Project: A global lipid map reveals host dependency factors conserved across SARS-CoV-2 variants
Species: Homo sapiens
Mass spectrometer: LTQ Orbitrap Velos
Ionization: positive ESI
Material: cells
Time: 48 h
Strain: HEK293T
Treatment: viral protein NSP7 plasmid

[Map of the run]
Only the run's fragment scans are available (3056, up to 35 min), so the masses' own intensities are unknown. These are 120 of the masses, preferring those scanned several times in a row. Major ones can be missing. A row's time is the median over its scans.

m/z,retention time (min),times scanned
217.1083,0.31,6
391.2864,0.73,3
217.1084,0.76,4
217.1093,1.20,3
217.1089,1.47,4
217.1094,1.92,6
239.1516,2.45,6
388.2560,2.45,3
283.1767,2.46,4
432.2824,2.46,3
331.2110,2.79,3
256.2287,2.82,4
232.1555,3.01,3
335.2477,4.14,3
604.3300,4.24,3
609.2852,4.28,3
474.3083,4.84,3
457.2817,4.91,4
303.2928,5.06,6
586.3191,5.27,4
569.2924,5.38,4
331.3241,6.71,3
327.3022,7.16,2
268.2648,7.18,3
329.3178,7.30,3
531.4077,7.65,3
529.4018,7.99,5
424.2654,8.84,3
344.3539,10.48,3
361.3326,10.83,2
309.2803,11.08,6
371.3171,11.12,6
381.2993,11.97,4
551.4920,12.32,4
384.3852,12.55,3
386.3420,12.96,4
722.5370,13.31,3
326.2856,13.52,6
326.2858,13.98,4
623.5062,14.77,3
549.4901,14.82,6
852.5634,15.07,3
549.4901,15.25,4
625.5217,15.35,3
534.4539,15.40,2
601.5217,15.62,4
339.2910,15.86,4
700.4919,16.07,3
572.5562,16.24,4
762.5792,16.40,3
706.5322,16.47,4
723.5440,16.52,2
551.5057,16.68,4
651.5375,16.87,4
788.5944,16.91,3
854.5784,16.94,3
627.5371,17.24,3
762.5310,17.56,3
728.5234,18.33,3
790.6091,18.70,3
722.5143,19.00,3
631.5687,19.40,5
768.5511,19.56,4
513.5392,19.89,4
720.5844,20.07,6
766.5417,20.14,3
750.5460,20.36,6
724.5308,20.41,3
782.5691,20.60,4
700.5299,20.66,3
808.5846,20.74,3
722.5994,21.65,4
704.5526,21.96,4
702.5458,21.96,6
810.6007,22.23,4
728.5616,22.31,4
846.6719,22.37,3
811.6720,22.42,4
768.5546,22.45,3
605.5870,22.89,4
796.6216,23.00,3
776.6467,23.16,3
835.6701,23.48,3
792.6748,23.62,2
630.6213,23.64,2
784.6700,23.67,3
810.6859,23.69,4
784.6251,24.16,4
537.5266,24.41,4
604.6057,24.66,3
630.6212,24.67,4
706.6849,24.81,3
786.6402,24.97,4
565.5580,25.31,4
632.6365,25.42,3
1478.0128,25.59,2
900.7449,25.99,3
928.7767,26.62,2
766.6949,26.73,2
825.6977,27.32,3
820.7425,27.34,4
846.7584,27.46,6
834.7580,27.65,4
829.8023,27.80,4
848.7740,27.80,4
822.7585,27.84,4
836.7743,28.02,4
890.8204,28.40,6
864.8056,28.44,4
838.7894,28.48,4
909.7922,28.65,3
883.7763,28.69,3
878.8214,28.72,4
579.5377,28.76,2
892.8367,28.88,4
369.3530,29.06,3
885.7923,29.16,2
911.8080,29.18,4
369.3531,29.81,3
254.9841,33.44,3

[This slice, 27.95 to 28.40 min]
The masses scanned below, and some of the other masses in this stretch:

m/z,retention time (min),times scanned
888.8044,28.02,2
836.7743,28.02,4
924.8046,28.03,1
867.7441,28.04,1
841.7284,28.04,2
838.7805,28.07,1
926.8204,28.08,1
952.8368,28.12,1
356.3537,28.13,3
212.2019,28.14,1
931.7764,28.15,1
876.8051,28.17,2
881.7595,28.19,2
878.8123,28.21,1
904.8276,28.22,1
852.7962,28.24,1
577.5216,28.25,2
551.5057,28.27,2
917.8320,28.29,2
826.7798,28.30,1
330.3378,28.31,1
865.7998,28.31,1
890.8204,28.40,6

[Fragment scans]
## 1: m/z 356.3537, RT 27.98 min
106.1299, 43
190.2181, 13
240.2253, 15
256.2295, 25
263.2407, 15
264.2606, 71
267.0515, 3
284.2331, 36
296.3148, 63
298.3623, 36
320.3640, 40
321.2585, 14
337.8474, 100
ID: The ion is C22H46NO2+. Much of the strong signal is not assigned to this ion.

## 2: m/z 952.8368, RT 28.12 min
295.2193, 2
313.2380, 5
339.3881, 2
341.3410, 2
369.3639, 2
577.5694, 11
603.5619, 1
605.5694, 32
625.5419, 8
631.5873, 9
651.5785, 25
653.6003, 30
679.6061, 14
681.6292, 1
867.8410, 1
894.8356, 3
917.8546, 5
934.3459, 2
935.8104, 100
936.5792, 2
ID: The ion is C61H110NO6+.
Assigned peaks: 313.2380 = C18H33O4+; 605.5694 = C43H73O+; 625.5419 = C38H73O6+; 679.6061 = C46H79O3+; 935.8104 = C61H107O6+ (NH3 lost)

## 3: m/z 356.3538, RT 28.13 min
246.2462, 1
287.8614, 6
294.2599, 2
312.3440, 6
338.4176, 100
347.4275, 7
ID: The ion is C22H46NO2+. Much of the strong signal is not assigned to this ion.

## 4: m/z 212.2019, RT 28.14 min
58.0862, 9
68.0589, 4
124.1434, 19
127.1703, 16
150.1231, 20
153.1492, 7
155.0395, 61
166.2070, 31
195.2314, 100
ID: Best ion formula, uncertain: C13H26NO+. Much of the strong signal is not assigned to this ion.

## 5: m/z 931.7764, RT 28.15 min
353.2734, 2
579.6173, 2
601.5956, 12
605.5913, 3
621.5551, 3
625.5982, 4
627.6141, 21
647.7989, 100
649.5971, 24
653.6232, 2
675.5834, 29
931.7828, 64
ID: The ion is C59H104NaO6+. A better scan would help confirm this.

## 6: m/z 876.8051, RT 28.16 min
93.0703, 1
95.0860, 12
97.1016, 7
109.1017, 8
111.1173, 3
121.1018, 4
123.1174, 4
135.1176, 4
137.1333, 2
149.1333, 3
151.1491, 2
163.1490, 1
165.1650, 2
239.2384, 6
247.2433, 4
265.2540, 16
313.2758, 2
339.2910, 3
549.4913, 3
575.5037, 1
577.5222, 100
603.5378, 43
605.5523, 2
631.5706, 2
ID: Lipid: TG 52:2 (C55H102O6, [M+NH4]+).
Assigned peaks: 95.0860 = C7H11+; 97.1016 = C7H13+; 109.1017 = C8H13+; 121.1018 = C9H13+; 123.1174 = C9H15+; 135.1176 = C10H15+; 239.2384 = C16H31O+; 265.2540 = C18H33O+; 577.5222 = C37H69O4+; 603.5378 = C39H71O4+

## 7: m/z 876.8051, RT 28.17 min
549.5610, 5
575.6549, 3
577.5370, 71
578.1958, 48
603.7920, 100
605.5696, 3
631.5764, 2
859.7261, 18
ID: Best ion formula, uncertain: C55H106NO6+.

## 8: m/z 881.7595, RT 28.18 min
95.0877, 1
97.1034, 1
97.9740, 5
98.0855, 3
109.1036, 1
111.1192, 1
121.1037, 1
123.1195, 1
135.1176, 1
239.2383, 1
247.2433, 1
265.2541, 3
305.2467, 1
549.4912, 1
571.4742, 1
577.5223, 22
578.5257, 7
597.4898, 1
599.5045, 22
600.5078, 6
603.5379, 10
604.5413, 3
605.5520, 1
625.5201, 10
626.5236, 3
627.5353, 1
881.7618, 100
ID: Comes out with scan 6, and together they fit one molecule, C55H102O6, as [M+NH4]+ there and [M+Na]+ here. So this ion is probably C55H102NaO6+.
Assigned peaks: 239.2383 = C16H31O+; 265.2541 = C18H33O+; 305.2467 = C18H34NaO2+; 577.5223 = C37H69O4+; 599.5045 = C37H68NaO4+; 603.5379 = C39H71O4+; 625.5201 = C39H70NaO4+; 881.7618 = C55H102NaO6+ (precursor)

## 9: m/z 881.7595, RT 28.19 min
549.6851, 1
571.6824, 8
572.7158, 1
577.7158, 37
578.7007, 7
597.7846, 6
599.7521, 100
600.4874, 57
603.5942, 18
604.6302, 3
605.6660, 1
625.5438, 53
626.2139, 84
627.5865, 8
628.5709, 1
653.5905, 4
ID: Appears at about the same time as scan 6, and together they fit one molecule, C55H102O6, as [M+NH4]+ there and [M+Na]+ here. That would make the ion C55H102NaO6+.

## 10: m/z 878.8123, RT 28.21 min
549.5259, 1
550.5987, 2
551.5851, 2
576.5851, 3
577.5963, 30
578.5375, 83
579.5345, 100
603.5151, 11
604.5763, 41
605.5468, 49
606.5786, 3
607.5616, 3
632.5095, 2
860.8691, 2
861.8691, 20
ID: Best ion formula, uncertain: C55H106NO6+. What was isolated is the M+2 isotope of that ion.

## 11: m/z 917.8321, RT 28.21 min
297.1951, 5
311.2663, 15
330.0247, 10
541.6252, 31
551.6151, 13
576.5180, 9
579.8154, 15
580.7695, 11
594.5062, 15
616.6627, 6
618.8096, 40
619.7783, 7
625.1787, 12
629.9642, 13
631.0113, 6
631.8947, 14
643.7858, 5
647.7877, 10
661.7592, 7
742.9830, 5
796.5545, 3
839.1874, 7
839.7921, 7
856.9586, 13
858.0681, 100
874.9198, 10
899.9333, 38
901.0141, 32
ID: Best ion formula, uncertain: C57H109N2O6+. This ion alone may not settle the call.

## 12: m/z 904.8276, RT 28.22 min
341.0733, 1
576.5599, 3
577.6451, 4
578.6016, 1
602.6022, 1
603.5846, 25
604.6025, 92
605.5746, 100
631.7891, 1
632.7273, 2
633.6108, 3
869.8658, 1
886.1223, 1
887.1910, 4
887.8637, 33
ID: The ion is C57H108NO6+. What was isolated is the M+2 isotope of that ion.

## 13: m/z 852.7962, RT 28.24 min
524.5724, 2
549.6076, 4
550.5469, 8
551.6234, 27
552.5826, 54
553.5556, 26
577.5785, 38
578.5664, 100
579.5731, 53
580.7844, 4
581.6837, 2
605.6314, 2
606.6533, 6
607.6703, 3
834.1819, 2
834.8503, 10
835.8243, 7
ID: Best ion formula, uncertain: C53H104NO6+. What was isolated is the M+2 isotope of that ion.

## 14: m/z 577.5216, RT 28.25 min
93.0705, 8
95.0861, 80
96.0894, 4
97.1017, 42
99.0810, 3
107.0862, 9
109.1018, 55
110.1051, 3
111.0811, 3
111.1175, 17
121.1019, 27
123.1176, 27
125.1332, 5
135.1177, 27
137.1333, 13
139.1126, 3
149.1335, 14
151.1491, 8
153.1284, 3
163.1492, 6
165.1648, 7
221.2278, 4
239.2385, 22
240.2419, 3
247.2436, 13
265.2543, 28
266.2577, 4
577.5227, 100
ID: The ion is C37H69O4+. Class: Glycerolipids.
Assigned peaks: 93.0705 = C7H9+; 95.0861 = C7H11+; 97.1017 = C7H13+; 99.0810 = C6H11O+; 107.0862 = C8H11+; 109.1018 = C8H13+; 111.1175 = C8H15+; 121.1019 = C9H13+; 123.1176 = C9H15+; 125.1332 = C9H17+; 135.1177 = C10H15+; 137.1333 = C10H17+; 149.1335 = C11H17+; 151.1491 = C11H19+; 153.1284 = C10H17O+; 163.1492 = C12H19+; 165.1648 = C12H21+; 221.2278 = C16H29+; 239.2385 = C16H31O+; 247.2436 = C18H31+; 265.2543 = C18H33O+; 577.5227 = C37H69O4+ (precursor)

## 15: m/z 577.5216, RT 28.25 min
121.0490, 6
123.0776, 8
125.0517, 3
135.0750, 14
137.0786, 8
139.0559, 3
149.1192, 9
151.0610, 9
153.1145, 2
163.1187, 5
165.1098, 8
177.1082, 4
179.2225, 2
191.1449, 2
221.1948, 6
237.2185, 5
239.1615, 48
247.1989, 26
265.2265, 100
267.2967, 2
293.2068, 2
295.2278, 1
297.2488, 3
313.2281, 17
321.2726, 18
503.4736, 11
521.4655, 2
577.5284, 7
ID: Best ion formula, uncertain: C37H69O4+. A better scan would help confirm this. Much of the strong signal is not assigned to this ion.

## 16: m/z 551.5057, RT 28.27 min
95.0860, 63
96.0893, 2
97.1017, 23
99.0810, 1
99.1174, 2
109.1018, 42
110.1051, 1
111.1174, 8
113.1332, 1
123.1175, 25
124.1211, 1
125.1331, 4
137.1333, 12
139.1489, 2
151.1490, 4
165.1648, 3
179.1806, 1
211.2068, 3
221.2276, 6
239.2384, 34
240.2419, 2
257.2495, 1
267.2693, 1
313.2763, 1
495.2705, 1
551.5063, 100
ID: The ion is C35H67O4+. Class: Glycerolipids.
Assigned peaks: 95.0860 = C7H11+; 97.1017 = C7H13+; 109.1018 = C8H13+; 111.1174 = C8H15+; 123.1175 = C9H15+; 125.1331 = C9H17+; 137.1333 = C10H17+; 151.1490 = C11H19+; 165.1648 = C12H21+; 211.2068 = C14H27O+; 221.2276 = C16H29+; 239.2384 = C16H31O+; 551.5063 = C35H67O4+ (precursor)

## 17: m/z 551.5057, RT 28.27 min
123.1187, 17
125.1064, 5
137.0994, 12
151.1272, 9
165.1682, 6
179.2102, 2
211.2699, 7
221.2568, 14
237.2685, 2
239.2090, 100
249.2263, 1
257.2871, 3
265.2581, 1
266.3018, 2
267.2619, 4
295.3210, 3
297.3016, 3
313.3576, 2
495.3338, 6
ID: The ion is C35H67O4+. A better scan would help confirm this. Much of the strong signal is not assigned to this ion.

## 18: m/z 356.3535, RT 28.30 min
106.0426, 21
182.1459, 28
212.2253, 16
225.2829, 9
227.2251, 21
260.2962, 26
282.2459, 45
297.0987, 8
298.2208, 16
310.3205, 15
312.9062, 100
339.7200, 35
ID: Best ion formula, uncertain: C22H46NO2+. Much of the strong signal is not assigned to this ion.

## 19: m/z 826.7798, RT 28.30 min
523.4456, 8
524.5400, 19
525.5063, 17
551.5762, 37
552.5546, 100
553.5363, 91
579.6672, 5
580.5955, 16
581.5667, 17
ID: Best ion formula, uncertain: C51H102NO6+. What was isolated is the M+2 isotope of that ion.

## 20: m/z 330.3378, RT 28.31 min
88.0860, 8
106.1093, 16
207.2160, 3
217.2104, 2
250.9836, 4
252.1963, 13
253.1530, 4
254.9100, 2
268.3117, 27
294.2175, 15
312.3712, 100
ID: Best ion formula, uncertain: C20H44NO2+. A better scan would help confirm this. Much of the strong signal is not assigned to this ion.

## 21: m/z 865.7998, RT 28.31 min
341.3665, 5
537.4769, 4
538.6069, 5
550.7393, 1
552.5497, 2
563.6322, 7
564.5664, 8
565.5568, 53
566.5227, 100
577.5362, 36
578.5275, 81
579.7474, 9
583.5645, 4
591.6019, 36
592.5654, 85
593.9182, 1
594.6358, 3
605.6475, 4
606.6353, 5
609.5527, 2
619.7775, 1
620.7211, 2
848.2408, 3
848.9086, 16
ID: Best ion formula, uncertain: C53H105N2O6+. A better scan would help confirm this.

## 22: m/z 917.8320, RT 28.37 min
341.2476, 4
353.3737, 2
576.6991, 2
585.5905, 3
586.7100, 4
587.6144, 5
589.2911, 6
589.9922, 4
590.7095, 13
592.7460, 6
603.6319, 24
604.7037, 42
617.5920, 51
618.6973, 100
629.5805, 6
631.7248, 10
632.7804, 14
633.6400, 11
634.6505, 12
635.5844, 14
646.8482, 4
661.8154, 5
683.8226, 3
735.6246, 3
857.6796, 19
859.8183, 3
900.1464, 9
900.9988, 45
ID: Best ion formula, uncertain: C57H109N2O6+. This ion alone may not settle the call.

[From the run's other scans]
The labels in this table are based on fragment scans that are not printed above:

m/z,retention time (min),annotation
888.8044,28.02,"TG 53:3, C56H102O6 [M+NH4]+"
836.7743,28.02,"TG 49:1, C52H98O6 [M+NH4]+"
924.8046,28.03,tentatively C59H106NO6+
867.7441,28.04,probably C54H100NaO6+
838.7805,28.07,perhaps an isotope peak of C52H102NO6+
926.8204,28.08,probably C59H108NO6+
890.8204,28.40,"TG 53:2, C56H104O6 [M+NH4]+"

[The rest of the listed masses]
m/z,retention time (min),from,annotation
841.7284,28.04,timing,probably [M+Na]+ of the molecule that gives 836.7743 (TG 49:1)
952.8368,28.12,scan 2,C61H110NO6+
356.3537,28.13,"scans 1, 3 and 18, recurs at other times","probably C22H46NO2+ (the spectrum may be mixed) (perhaps background, or a peak's tail)"
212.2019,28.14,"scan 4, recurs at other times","tentatively C13H26NO+ (the spectrum may be mixed) (perhaps background, or a peak's tail)"
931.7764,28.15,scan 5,probably C59H104NaO6+
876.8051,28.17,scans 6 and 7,"TG 52:2, C55H102O6 [M+NH4]+"
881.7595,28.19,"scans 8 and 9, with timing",probably [M+Na]+ of the molecule that gives 876.8051 (TG 52:2)
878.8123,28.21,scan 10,perhaps an isotope peak of C55H106NO6+
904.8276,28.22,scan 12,perhaps an isotope peak of C57H108NO6+
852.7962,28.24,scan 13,perhaps an isotope peak of C53H104NO6+
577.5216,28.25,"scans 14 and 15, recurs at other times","C37H69O4+ (perhaps background, or a peak's tail)"
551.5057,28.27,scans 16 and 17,C35H67O4+
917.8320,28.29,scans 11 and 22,tentatively C57H109N2O6+
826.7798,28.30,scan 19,perhaps an isotope peak of C51H102NO6+
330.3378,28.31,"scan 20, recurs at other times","tentatively C20H44NO2+ (the spectrum may be mixed) (perhaps background, or a peak's tail)"
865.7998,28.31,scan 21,tentatively C53H105N2O6+

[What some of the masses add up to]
- At 28.02 min, 2 masses probably come from one molecule, TG 49:1 (C52H98O6): 836.7743 [M+NH4]+ and 841.7284 [M+Na]+.
- At 28.17 min, 2 masses probably come from one molecule, TG 52:2 (C55H102O6): 876.8051 [M+NH4]+ and 881.7595 [M+Na]+.